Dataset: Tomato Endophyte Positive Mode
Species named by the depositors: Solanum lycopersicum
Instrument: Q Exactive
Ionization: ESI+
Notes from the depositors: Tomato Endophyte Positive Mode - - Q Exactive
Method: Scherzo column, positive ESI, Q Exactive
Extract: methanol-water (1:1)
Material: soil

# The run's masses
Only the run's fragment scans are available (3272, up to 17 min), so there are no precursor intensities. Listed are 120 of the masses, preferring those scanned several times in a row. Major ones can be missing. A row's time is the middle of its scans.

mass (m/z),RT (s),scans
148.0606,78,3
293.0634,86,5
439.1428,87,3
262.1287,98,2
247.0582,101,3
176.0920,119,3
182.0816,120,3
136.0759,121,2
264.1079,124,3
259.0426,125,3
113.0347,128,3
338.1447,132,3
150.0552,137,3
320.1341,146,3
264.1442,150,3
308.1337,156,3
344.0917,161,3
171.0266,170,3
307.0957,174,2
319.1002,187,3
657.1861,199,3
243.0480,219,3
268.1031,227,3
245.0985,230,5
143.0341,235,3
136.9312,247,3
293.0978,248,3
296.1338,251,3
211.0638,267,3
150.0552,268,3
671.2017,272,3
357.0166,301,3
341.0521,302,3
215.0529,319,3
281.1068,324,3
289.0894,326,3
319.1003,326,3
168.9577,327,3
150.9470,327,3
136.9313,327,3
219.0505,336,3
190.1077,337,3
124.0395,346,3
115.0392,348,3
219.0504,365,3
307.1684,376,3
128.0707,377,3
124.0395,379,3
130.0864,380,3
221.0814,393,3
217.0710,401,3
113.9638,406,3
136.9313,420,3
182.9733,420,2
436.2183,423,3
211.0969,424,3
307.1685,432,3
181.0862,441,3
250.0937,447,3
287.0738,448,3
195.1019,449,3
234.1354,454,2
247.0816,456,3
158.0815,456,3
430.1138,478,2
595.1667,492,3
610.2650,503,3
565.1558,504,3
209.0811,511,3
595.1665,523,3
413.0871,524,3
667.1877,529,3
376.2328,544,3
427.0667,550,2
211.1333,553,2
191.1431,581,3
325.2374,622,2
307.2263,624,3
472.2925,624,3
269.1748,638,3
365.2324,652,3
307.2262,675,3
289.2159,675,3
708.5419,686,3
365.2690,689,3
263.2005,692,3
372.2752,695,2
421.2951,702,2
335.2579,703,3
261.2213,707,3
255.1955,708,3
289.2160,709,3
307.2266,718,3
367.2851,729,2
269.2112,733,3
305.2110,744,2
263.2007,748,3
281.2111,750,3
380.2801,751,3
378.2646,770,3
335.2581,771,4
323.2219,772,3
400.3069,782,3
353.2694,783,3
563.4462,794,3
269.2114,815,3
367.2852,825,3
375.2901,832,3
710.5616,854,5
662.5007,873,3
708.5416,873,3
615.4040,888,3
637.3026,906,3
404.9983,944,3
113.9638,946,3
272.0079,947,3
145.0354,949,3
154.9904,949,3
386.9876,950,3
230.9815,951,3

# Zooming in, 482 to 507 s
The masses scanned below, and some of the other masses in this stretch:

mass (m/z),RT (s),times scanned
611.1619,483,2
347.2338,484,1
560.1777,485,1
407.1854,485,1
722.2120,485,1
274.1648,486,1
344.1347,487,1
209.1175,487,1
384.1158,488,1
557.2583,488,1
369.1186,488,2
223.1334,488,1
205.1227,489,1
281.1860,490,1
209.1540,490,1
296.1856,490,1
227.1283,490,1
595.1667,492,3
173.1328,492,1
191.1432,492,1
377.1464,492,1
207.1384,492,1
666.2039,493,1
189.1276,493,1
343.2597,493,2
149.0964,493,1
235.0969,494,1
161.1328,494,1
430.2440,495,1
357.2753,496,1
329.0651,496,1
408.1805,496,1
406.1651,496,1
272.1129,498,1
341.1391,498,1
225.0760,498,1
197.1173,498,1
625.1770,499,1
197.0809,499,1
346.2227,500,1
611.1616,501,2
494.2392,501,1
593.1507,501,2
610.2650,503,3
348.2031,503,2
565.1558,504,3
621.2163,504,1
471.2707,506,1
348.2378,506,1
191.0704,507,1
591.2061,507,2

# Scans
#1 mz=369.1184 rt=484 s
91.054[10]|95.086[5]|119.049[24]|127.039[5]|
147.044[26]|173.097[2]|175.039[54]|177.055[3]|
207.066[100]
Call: Ion formula C17H21O9+; adduct and structure open. Estimated probability 1.00. Class: Cinnamic acids and derivatives.
Peaks: 91.054 = C7H7+; 95.086 = C7H11+; 119.049 = C8H7O+; 127.039 = C6H7O3+; 147.044 = C9H7O2+; 175.039 = C10H7O3+; 207.066 = C11H11O4+

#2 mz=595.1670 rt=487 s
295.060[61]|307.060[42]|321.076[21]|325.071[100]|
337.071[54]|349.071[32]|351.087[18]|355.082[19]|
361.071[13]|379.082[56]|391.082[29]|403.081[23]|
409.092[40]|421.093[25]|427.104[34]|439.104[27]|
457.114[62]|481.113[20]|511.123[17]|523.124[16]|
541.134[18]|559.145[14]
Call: Neutral formula C27H30O15 ([M+H]+); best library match Vicenin 2, SMILES O=c1cc(-c2ccc(O)cc2)oc2c(C3OC(CO)C(O)C(O)C3O)c(O)c(C3OC(CO)C(O)C(O)C3O)c(O)c12. Could also be 5,7-dihydroxy-3-(4-hydroxyphenyl)-6,8-bis[3,4,5-trihydroxy-6-(hydroxymethyl)oxan-2-yl]chromen-4-one (O=c1c(-c2ccc(O)cc2)coc2c(C3OC(CO)C(O)C(O)C3O)c(O)c(C3OC(CO)C(O)C(O)C3O)c(O)c12). Compound class: Flavonoids.
Peaks: 295.060 = C17H11O5+; 307.060 = C18H11O5+; 321.076 = C19H13O5+; 325.071 = C18H13O6+; 337.071 = C19H13O6+; 351.087 = C20H15O6+; 355.082 = C19H15O7+; 427.104 = C22H19O9+; 457.114 = C23H21O10+; 481.113 = C25H21O10+; 511.123 = C26H23O11+; 523.124 = C27H23O11+; 541.134 = C27H25O12+ (loss of 3 H2O); 559.145 = C27H27O13+ (loss of 2 H2O)

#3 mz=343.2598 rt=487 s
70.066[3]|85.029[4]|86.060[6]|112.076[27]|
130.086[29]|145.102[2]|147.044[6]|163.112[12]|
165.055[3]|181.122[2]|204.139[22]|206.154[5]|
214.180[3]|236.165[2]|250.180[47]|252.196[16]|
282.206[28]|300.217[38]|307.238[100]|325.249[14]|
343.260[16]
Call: Ion C18H35N2O4+, likely [M+H]+ of C18H34N2O4; structure open. Estimated probability 0.79.
Peaks: 85.029 = C4H5O2+; 86.060 = C4H8NO+; 112.076 = C6H10NO+; 130.086 = C6H12NO2+; 147.044 = C9H7O2+; 163.112 = C11H15O+; 250.180 = C15H24NO2+; 252.196 = C15H26NO2+ (loss of C3H9NO2); 282.206 = C16H28NO3+ (loss of C2H7NO); 300.217 = C16H30NO4+ (loss of C2H5N); 307.238 = C18H31N2O2+ (loss of 2 H2O); 325.249 = C18H33N2O3+ (loss of H2O); 343.260 = C18H35N2O4+ (precursor)

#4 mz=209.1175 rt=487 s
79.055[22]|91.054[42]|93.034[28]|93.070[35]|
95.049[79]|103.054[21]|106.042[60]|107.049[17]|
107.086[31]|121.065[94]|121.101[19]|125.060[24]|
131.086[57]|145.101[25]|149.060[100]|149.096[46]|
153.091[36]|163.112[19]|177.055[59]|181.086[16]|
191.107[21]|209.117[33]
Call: Ion formula C12H17O3+; adduct and structure open. Estimated probability 0.99.
Peaks: 79.055 = C6H7+; 91.054 = C7H7+; 93.034 = C6H5O+; 93.070 = C7H9+; 95.049 = C6H7O+; 103.054 = C8H7+; 106.042 = C7H6O+•; 107.049 = C7H7O+; 107.086 = C8H11+; 121.065 = C8H9O+ (loss of C4H8O2); 125.060 = C7H9O2+ (loss of C5H8O); 131.086 = C10H11+ (loss of C2H6O3); 145.101 = C11H13+ (loss of CH2O2 + H2O); 149.060 = C9H9O2+ (loss of C3H8O); 149.096 = C10H13O+ (loss of C2H4O2); 153.091 = C9H13O2+ (loss of C3H4O); 163.112 = C11H15O+ (loss of CH2O2); 181.086 = C10H13O3+ (loss of C2H4); 191.107 = C12H15O2+ (loss of H2O); 209.117 = C12H17O3+ (precursor)

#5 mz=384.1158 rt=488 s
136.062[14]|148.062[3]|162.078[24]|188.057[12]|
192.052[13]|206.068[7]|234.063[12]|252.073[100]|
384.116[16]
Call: Neutral formula C14H17N5O8 ([M+H]+); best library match S-N6-succinyladenosine, SMILES O=C(O)CC(Nc1ncnc2c1ncn2C1OC(CO)C(O)C1O)C(=O)O. (Nucleosides, nucleotides, and analogues > Purine nucleosides).
Peaks: 136.062 = C5H6N5+ protonated adenine; 148.062 = C6H6N5+; 162.078 = C7H8N5+; 188.057 = C8H6N5O+; 192.052 = C7H6N5O2+; 206.068 = C8H8N5O2+; 234.063 = C9H8N5O3+; 252.073 = C9H10N5O4+ (*n1cnc2c(NC(CC(=O)O)C(=O)O)ncnc21); 384.116 = C14H18N5O8+ (precursor)

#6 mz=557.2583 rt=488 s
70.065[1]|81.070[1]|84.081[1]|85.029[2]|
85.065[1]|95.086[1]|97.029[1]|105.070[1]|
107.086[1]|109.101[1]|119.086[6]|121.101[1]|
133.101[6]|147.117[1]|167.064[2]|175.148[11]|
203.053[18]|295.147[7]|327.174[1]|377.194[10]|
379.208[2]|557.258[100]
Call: Ion C25H42NaO12+, likely [M+Na]+ of C25H42O12; structure open. Estimated probability 0.99. Class: Prenol lipids.
Peaks: 81.070 = C6H9+; 85.029 = C4H5O2+; 85.065 = C5H9O+; 95.086 = C7H11+; 97.029 = C5H5O2+; 105.070 = C8H9+; 107.086 = C8H11+; 109.101 = C8H13+; 119.086 = C9H11+; 147.117 = C11H15+; 175.148 = C13H19+; 203.053 = C6H12NaO6+; 377.194 = C19H30NaO6+; 557.258 = C25H42NaO12+ (precursor)
Possible structures for C25H42O12 [M+Na]+ (probability): CC1=C(C=CC(C)OC2OC(CO)C(O)C(O)C2O)C(C)(C)CC(OC2OC(CO)C(O)C(O)C2O)C1, p=0.47; something else, p=0.53

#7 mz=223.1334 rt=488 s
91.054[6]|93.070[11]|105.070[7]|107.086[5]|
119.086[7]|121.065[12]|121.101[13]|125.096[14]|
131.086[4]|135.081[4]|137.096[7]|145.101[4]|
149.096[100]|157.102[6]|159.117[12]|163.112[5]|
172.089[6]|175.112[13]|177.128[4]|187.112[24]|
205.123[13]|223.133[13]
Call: Ion C13H19O3+, likely [M+H]+ of C13H18O3; structure open. Estimated probability 0.87.
Peaks: 91.054 = C7H7+; 93.070 = C7H9+; 105.070 = C8H9+; 107.086 = C8H11+; 119.086 = C9H11+; 121.065 = C8H9O+; 125.096 = C8H13O+ (loss of C5H6O2); 131.086 = C10H11+ (loss of C3H8O3); 135.081 = C9H11O+ (loss of C4H8O2); 137.096 = C9H13O+ (loss of C4H6O2); 145.101 = C11H13+ (loss of C2H6O3); 149.096 = C10H13O+ (loss of C3H6O2); 157.102 = C12H13+; 159.117 = C12H15+ (loss of CH2O2 + H2O); 163.112 = C11H15O+ (loss of C2H4O2); 175.112 = C12H15O+ (loss of CH4O2); 177.128 = C12H17O+ (loss of CH2O2); 187.112 = C13H15O+ (loss of 2 H2O); 205.123 = C13H17O2+ (loss of H2O); 223.133 = C13H19O3+ (precursor)

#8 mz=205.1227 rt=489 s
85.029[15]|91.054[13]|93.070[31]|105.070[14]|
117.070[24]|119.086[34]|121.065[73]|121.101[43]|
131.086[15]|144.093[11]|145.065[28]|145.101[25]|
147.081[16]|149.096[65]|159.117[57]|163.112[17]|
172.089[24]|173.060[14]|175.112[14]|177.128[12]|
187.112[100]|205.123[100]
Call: Elutes with scan 7, and together they fit one molecule, C13H18O3, as [M+H]+ there and [M+H-H2O]+ here. That would make the ion C13H17O2+.
Peaks: 85.029 = C4H5O2+; 91.054 = C7H7+; 93.070 = C7H9+; 105.070 = C8H9+; 117.070 = C9H9+ (loss of C4H8O2); 119.086 = C9H11+ (loss of C4H6O2); 121.065 = C8H9O+ (loss of C5H8O); 131.086 = C10H11+ (loss of C3H6O2); 144.093 = C11H12+•; 145.065 = C10H9O+ (loss of C3H8O); 145.101 = C11H13+ (loss of C2H4O2); 147.081 = C10H11O+ (loss of C3H6O); 149.096 = C10H13O+ (loss of C3H4O); 159.117 = C12H15+ (loss of CH2O2); 163.112 = C11H15O+ (loss of C2H2O); 172.089 = C12H12O+•; 175.112 = C12H15O+ (loss of CH2O); 177.128 = C12H17O+ (loss of CO); 187.112 = C13H15O+ (loss of H2O); 205.123 = C13H17O2+ (precursor)

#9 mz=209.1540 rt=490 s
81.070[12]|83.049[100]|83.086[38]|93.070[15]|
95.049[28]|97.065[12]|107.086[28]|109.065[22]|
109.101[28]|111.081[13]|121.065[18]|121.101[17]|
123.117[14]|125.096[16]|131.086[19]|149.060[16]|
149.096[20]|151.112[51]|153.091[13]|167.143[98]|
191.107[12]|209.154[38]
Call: Ion formula C13H21O2+; adduct and structure open. Estimated probability 1.00.
Peaks: 81.070 = C6H9+; 83.049 = C5H7O+; 83.086 = C6H11+; 93.070 = C7H9+; 95.049 = C6H7O+; 97.065 = C6H9O+; 107.086 = C8H11+; 109.065 = C7H9O+; 109.101 = C8H13+; 111.081 = C7H11O+ (loss of C6H10O); 121.065 = C8H9O+ (loss of C5H12O); 123.117 = C9H15+ (loss of C4H6O2); 125.096 = C8H13O+ (loss of C5H8O); 131.086 = C10H11+; 149.096 = C10H13O+ (loss of C3H8O); 151.112 = C10H15O+ (loss of C3H6O); 153.091 = C9H13O2+ (loss of C4H8); 167.143 = C11H19O+ (loss of C2H2O); 209.154 = C13H21O2+ (precursor)

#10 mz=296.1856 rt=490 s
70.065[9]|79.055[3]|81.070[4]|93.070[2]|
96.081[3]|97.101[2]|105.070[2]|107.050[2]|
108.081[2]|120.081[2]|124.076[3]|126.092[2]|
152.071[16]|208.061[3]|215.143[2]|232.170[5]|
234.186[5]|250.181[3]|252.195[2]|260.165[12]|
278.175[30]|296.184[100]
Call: Ion C16H26NO4+, likely [M+H]+ of C16H25NO4; structure open. Estimated probability 0.84.
Peaks: 70.065 = C4H8N+; 79.055 = C6H7+; 81.070 = C6H9+; 93.070 = C7H9+; 96.081 = C6H10N+; 97.101 = C7H13+; 105.070 = C8H9+; 107.050 = C7H7O+; 108.081 = C7H10N+; 120.081 = C8H10N+; 124.076 = C7H10NO+; 126.092 = C7H12NO+; 152.071 = C8H10NO2+; 215.143 = C15H19O+; 232.170 = C15H22NO+ (loss of CH2O2 + H2O); 234.186 = C15H24NO+ (loss of CH2O3); 250.181 = C15H24NO2+ (loss of CH2O2); 252.195 = C15H26NO2+ (loss of CO2); 260.165 = C16H22NO2+ (loss of 2 H2O); 278.175 = C16H24NO3+ (loss of H2O); 296.184 = C16H26NO4+ (precursor)

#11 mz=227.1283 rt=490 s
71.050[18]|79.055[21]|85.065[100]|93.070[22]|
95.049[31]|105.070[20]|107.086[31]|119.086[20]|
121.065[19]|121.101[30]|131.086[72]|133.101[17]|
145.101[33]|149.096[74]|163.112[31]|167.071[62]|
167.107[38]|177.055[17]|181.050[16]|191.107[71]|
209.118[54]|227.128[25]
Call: [M+H]+ of C12H18O4. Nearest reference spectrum 12-hydroxyjasmonic acid, O=C(O)CC1CCC(=O)C1CC=CCCO; the fit is partial, so an isomer is as likely. (Fatty Acyls).
Peaks: 79.055 = C6H7+; 85.065 = C5H9O+; 93.070 = C7H9+; 95.049 = C6H7O+; 105.070 = C8H9+; 107.086 = C8H11+; 119.086 = C9H11+; 121.065 = C8H9O+; 131.086 = C10H11+; 145.101 = C11H13+; 149.096 = C10H13O+ (loss of C2H6O3); 163.112 = C11H15O+ (loss of CH2O2 + H2O); 167.071 = C9H11O3+ (loss of C3H8O); 167.107 = C10H15O2+ (loss of C2H4O2); 191.107 = C12H15O2+ (loss of 2 H2O); 209.118 = C12H17O3+ (loss of H2O); 227.128 = C12H19O4+ (precursor)

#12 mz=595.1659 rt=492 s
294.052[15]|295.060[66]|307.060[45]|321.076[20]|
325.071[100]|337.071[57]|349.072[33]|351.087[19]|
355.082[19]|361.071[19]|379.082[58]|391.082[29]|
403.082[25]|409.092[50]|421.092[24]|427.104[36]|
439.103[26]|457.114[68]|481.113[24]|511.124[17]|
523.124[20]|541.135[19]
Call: C27H30O15, seen as [M+H]+. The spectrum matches Vicenin 2, O=c1cc(-c2ccc(O)cc2)oc2c(C3OC(CO)C(O)C(O)C3O)c(O)c(C3OC(CO)C(O)C(O)C3O)c(O)c12 (MSI level 2). Ambiguous: 5,7-dihydroxy-3-(4-hydroxyphenyl)-6,8-bis[3,4,5-trihydroxy-6-(hydroxymethyl)oxan-2-yl]chromen-4-one (O=c1c(-c2ccc(O)cc2)coc2c(C3OC(CO)C(O)C(O)C3O)c(O)c(C3OC(CO)C(O)C(O)C3O)c(O)c12) fits too. Belongs to Phenylpropanoids and polyketides / Flavonoids.
Peaks: 294.052 = C17H10O5+•; 295.060 = C17H11O5+; 307.060 = C18H11O5+; 321.076 = C19H13O5+; 325.071 = C18H13O6+; 337.071 = C19H13O6+; 351.087 = C20H15O6+; 355.082 = C19H15O7+; 427.104 = C22H19O9+; 457.114 = C23H21O10+; 481.113 = C25H21O10+; 511.124 = C26H23O11+; 523.124 = C27H23O11+; 541.135 = C27H25O12+ (loss of 3 H2O)

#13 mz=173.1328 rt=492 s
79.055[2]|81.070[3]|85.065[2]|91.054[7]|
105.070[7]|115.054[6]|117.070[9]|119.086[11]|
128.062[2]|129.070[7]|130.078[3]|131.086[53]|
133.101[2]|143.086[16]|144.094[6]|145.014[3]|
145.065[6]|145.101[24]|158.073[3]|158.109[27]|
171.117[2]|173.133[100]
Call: Ion formula C13H17+; adduct and structure open. Estimated probability 1.00.
Peaks: 81.070 = C6H9+ (loss of C7H8); 91.054 = C7H7+ (loss of C6H10); 105.070 = C8H9+ (loss of C5H8); 115.054 = C9H7+ (loss of C4H10); 117.070 = C9H9+ (loss of C4H8); 119.086 = C9H11+ (loss of C4H6); 129.070 = C10H9+ (loss of C3H8); 131.086 = C10H11+ (loss of C3H6); 143.086 = C11H11+ (loss of C2H6); 144.094 = C11H12+•; 145.101 = C11H13+ (loss of C2H4); 158.109 = C12H14+•; 173.133 = C13H17+ (precursor)

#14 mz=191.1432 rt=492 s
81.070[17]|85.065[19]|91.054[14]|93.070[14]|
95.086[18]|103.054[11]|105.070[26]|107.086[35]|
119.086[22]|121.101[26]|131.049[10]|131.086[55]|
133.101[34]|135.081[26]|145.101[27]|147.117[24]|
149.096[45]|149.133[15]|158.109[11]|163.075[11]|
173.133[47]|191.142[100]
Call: Ion formula C13H19O+; adduct and structure open. Estimated probability 1.00.
Peaks: 81.070 = C6H9+; 85.065 = C5H9O+; 91.054 = C7H7+; 93.070 = C7H9+ (loss of C6H10O); 95.086 = C7H11+ (loss of C6H8O); 103.054 = C8H7+ (loss of C5H12O); 105.070 = C8H9+ (loss of C5H10O); 107.086 = C8H11+ (loss of C5H8O); 119.086 = C9H11+ (loss of C4H8O); 131.086 = C10H11+ (loss of C3H8O); 135.081 = C9H11O+ (loss of C4H8); 145.101 = C11H13+ (loss of C2H6O); 147.117 = C11H15+ (loss of C2H4O); 149.096 = C10H13O+ (loss of C3H6); 149.133 = C11H17+ (loss of C2H2O); 158.109 = C12H14+•; 173.133 = C13H17+ (loss of H2O); 191.142 = C13H19O+ (precursor)

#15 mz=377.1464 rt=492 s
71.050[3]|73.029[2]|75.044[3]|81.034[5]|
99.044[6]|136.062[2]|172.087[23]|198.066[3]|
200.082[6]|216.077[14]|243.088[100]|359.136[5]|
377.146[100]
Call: Riboflavin, C17H20N4O6, [M+H]+, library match (level 2). SMILES Cc1cc2nc3c(=O)[nH]c(=O)nc-3n(CC(O)C(O)C(O)CO)c2cc1C Isomers are not excluded. (Organoheterocyclic compounds / Pteridines and derivatives).
Peaks: 71.050 = C4H7O+; 73.029 = C3H5O2+; 75.044 = C3H7O2+; 81.034 = C5H5O+; 99.044 = C5H7O2+; 172.087 = C10H10N3+; 198.066 = C11H8N3O+; 200.082 = C11H10N3O+; 216.077 = C11H10N3O2+; 243.088 = C12H11N4O2+ (*n1c2nc(=O)[nH]c(=O)c-2nc2cc(C)c(C)cc21); 359.136 = C17H19N4O5+ (loss of H2O); 377.146 = C17H21N4O6+ (precursor)

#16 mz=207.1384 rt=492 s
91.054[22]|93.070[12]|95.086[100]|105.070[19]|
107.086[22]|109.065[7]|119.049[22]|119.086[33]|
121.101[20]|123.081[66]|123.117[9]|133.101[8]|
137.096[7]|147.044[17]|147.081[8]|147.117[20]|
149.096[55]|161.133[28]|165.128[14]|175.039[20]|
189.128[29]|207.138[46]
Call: Ion formula C13H19O2+; adduct and structure open. Estimated probability 1.00.
Peaks: 91.054 = C7H7+; 93.070 = C7H9+; 95.086 = C7H11+; 105.070 = C8H9+; 107.086 = C8H11+; 109.065 = C7H9O+ (loss of C6H10O); 119.049 = C8H7O+ (loss of C5H12O); 119.086 = C9H11+ (loss of C4H8O2); 123.081 = C8H11O+ (loss of C5H8O); 123.117 = C9H15+ (loss of C4H4O2); 137.096 = C9H13O+ (loss of C4H6O); 147.081 = C10H11O+ (loss of C3H8O); 147.117 = C11H15+ (loss of C2H4O2); 149.096 = C10H13O+ (loss of C3H6O); 161.133 = C12H17+ (loss of CH2O2); 165.128 = C11H17O+ (loss of C2H2O); 189.128 = C13H17O+ (loss of H2O); 207.138 = C13H19O2+ (precursor)
Possible structures for C13H18O2 [M+H]+ (probability): 4-Oxo-b-ionone, CC(=O)C=CC1=C(C)C(=O)CCC1(C)C, p=0.08; 3,5,5-trimethyl-4-[(E)-3-oxobut-1-enyl]cyclohex-2-en-1-one, CC(=O)C=CC1C(C)=CC(=O)CC1(C)C, p=0.05; something else, p=0.87

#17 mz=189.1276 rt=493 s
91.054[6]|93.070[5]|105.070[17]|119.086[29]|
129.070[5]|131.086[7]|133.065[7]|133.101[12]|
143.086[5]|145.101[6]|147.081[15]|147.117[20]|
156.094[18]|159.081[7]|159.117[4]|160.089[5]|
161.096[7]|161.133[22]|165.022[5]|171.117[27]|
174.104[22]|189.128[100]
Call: Ion formula C13H17O+; adduct and structure open. Estimated probability 0.99.
Peaks: 91.054 = C7H7+ (loss of C6H10O); 93.070 = C7H9+ (loss of C6H8O); 105.070 = C8H9+ (loss of C5H8O); 119.086 = C9H11+ (loss of C4H6O); 129.070 = C10H9+ (loss of C3H8O); 131.086 = C10H11+ (loss of C3H6O); 133.065 = C9H9O+ (loss of C4H8); 143.086 = C11H11+ (loss of C2H6O); 145.101 = C11H13+ (loss of C2H4O); 147.081 = C10H11O+ (loss of C3H6); 147.117 = C11H15+ (loss of C2H2O); 156.094 = C12H12+•; 159.081 = C11H11O+ (loss of C2H6); 159.117 = C12H15+ (loss of CH2O); 160.089 = C11H12O+•; 161.096 = C11H13O+ (loss of C2H4); 161.133 = C12H17+ (loss of CO); 171.117 = C13H15+ (loss of H2O); 174.104 = C12H14O+•; 189.128 = C13H17O+ (precursor)

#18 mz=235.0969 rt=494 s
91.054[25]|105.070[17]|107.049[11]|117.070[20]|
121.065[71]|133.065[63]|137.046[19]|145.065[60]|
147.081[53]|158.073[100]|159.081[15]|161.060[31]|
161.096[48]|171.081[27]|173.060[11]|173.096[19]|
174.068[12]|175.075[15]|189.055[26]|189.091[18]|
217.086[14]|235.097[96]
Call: Ion formula C13H15O4+; adduct and structure open. Estimated probability 1.00.
Peaks: 91.054 = C7H7+; 105.070 = C8H9+; 107.049 = C7H7O+; 117.070 = C9H9+; 121.065 = C8H9O+; 133.065 = C9H9O+; 145.065 = C10H9O+ (loss of C3H6O3); 147.081 = C10H11O+ (loss of C3H4O3); 158.073 = C11H10O+•; 159.081 = C11H11O+ (loss of C2H4O3); 161.060 = C10H9O2+ (loss of C3H6O2); 161.096 = C11H13O+ (loss of C2H2O3); 171.081 = C12H11O+ (loss of CH2O2 + H2O); 173.060 = C11H9O2+ (loss of C2H6O2); 173.096 = C12H13O+ (loss of CH2O3); 174.068 = C11H10O2+•; 175.075 = C11H11O2+ (loss of C2H4O2); 189.055 = C11H9O3+ (loss of C2H6O); 189.091 = C12H13O2+ (loss of CH2O2); 217.086 = C13H13O3+ (loss of H2O); 235.097 = C13H15O4+ (precursor)

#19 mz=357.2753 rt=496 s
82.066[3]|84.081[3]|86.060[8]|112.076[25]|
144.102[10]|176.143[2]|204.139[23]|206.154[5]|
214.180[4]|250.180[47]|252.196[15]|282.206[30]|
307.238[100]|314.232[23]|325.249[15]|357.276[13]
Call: Mass differences fit CH4O to 325.249. Low-mass fragments fit 144.102 C7H14NO2+, 112.076 C6H10NO+, 86.060 C4H8NO+. Formula candidates: C19H37N2O4+, score 0.22.

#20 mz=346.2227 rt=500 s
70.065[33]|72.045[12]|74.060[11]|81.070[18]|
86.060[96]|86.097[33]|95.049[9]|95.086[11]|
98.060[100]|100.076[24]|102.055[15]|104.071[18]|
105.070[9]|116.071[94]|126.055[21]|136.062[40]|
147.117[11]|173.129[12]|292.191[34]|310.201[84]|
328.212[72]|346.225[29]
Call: Ion C17H32NO6+, likely [M+H]+ of C17H31NO6; structure open. Estimated probability 0.70.
Peaks: 70.065 = C4H8N+; 72.045 = C3H6NO+; 74.060 = C3H8NO+; 81.070 = C6H9+; 86.060 = C4H8NO+; 86.097 = C5H12N+; 95.049 = C6H7O+; 95.086 = C7H11+; 98.060 = C5H8NO+; 100.076 = C5H10NO+; 102.055 = C4H8NO2+; 104.071 = C4H10NO2+; 105.070 = C8H9+; 116.071 = C5H10NO2+; 126.055 = C6H8NO2+; 147.117 = C11H15+; 292.191 = C17H26NO3+ (loss of 3 H2O); 310.201 = C17H28NO4+ (loss of 2 H2O); 328.212 = C17H30NO5+ (loss of H2O); 346.225 = C17H32NO6+ (precursor)

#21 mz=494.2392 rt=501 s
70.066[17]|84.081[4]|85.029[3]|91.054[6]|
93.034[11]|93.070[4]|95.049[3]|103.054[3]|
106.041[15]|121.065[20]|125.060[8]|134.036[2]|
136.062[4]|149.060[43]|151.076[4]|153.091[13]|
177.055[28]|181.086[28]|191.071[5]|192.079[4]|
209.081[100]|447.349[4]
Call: Ion C25H36NO9+, likely [M+NH4]+ of C25H32O9; structure open. Estimated probability 0.97.
Peaks: 91.054 = C7H7+; 93.034 = C6H5O+; 93.070 = C7H9+; 106.041 = C7H6O+•; 121.065 = C8H9O+; 125.060 = C7H9O2+; 149.060 = C9H9O2+; 153.091 = C9H13O2+; 177.055 = C10H9O3+; 181.086 = C10H13O3+; 191.071 = C11H11O3+; 209.081 = C11H13O4+
Possible structures for C25H32O9 [M+NH4]+ (probability): COc1cc(C(OC(C)=O)C(C)Oc2c(OC)cc(C=CCO)cc2OC)cc(OC)c1OC, p=0.12; something else, p=0.88

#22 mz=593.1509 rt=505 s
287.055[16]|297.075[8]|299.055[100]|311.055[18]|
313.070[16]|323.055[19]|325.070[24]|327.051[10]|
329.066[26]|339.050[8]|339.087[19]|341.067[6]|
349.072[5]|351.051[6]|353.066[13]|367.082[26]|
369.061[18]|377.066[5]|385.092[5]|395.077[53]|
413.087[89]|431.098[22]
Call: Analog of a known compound (O=c1cc(-c2ccc(O)c(O)c2)oc2c(C3OC(CO)C(O)C(O)C3OC3OC(CO)C(O)C(O)C3O)c(O)cc(O)c12); mass difference -18.0106, -H2O. (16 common, 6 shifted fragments) That gives C27H29O15+. The scaffold is a hypothesis.
Peaks: 287.055 = C15H11O6+; 297.075 = C17H13O5+; 299.055 = C16H11O6+; 311.055 = C17H11O6+; 313.070 = C17H13O6+; 323.055 = C18H11O6+; 325.070 = C18H13O6+; 327.051 = C17H11O7+; 329.066 = C17H13O7+; 339.050 = C18H11O7+; 339.087 = C19H15O6+; 341.067 = C18H13O7+; 349.072 = C20H13O6+; 353.066 = C19H13O7+; 367.082 = C20H15O7+; 395.077 = C21H15O8+; 413.087 = C21H17O9+; 431.098 = C21H19O10+

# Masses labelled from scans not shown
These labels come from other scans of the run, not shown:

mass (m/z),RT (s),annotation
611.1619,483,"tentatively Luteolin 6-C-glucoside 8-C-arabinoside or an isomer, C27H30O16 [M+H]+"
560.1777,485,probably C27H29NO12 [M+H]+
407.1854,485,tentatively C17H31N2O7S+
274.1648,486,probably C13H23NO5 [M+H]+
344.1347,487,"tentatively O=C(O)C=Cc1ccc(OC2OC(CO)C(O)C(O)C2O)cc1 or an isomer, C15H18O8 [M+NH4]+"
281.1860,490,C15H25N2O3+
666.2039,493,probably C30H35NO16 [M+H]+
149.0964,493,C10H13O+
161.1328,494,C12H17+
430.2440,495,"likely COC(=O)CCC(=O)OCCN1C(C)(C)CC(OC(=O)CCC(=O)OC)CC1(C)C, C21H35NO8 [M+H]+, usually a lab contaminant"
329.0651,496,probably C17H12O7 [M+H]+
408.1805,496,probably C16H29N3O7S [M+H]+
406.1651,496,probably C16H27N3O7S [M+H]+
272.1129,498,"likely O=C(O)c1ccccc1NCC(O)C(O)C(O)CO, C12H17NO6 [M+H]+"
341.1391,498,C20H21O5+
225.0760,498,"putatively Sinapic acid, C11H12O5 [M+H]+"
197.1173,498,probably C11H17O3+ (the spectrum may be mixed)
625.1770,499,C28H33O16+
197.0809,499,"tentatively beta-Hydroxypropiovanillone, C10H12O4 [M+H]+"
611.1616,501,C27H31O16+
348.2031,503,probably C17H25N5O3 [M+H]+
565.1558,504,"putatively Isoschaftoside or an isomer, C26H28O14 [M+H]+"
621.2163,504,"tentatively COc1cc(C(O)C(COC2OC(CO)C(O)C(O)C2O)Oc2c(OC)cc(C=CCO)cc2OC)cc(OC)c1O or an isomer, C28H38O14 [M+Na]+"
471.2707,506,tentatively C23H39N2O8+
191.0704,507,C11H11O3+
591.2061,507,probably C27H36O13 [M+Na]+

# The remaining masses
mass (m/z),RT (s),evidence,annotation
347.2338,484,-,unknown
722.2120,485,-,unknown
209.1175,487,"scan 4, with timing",probably [M+H-H2O]+ of the molecule that gives 227.1283 (tentatively 12-hydroxyjasmonic acid or an isomer)
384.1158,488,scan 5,"putatively S-N6-succinyladenosine, C14H17N5O8 [M+H]+"
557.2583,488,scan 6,probably C25H42O12 [M+Na]+
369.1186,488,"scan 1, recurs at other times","C17H21O9+ (perhaps background, or a peak's tail)"
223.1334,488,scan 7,probably C13H18O3 [M+H]+
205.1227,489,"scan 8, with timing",probably [M+H-H2O]+ of the molecule that gives 223.1334 (C13H18O3)
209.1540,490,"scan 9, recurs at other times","C13H21O2+ (perhaps background, or a peak's tail)"
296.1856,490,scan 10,probably C16H25NO4 [M+H]+
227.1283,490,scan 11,"tentatively 12-hydroxyjasmonic acid or an isomer, C12H18O4 [M+H]+"
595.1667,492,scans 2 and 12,"putatively Vicenin 2 or an isomer, C27H30O15 [M+H]+"
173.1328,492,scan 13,C13H17+
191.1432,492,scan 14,C13H19O+
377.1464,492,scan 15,"putatively Riboflavin, C17H20N4O6 [M+H]+"
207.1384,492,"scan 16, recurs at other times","C13H19O2+ (perhaps background, or a peak's tail)"
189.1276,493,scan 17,C13H17O+
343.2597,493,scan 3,probably C18H34N2O4 [M+H]+
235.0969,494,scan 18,C13H15O4+
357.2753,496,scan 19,unknown
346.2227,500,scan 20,probably C17H31NO6 [M+H]+
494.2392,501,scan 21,probably C25H32O9 [M+NH4]+
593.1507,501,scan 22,C27H29O15+
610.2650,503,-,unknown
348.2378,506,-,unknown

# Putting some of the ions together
- At 488 s, 2 masses probably come from one molecule, C13H18O3: 223.1334 [M+H]+ and 205.1227 [M+H-H2O]+.
- At 490 s, 2 masses probably come from one molecule, tentatively 12-hydroxyjasmonic acid or an isomer (C12H18O4): 227.1283 [M+H]+ and 209.1175 [M+H-H2O]+.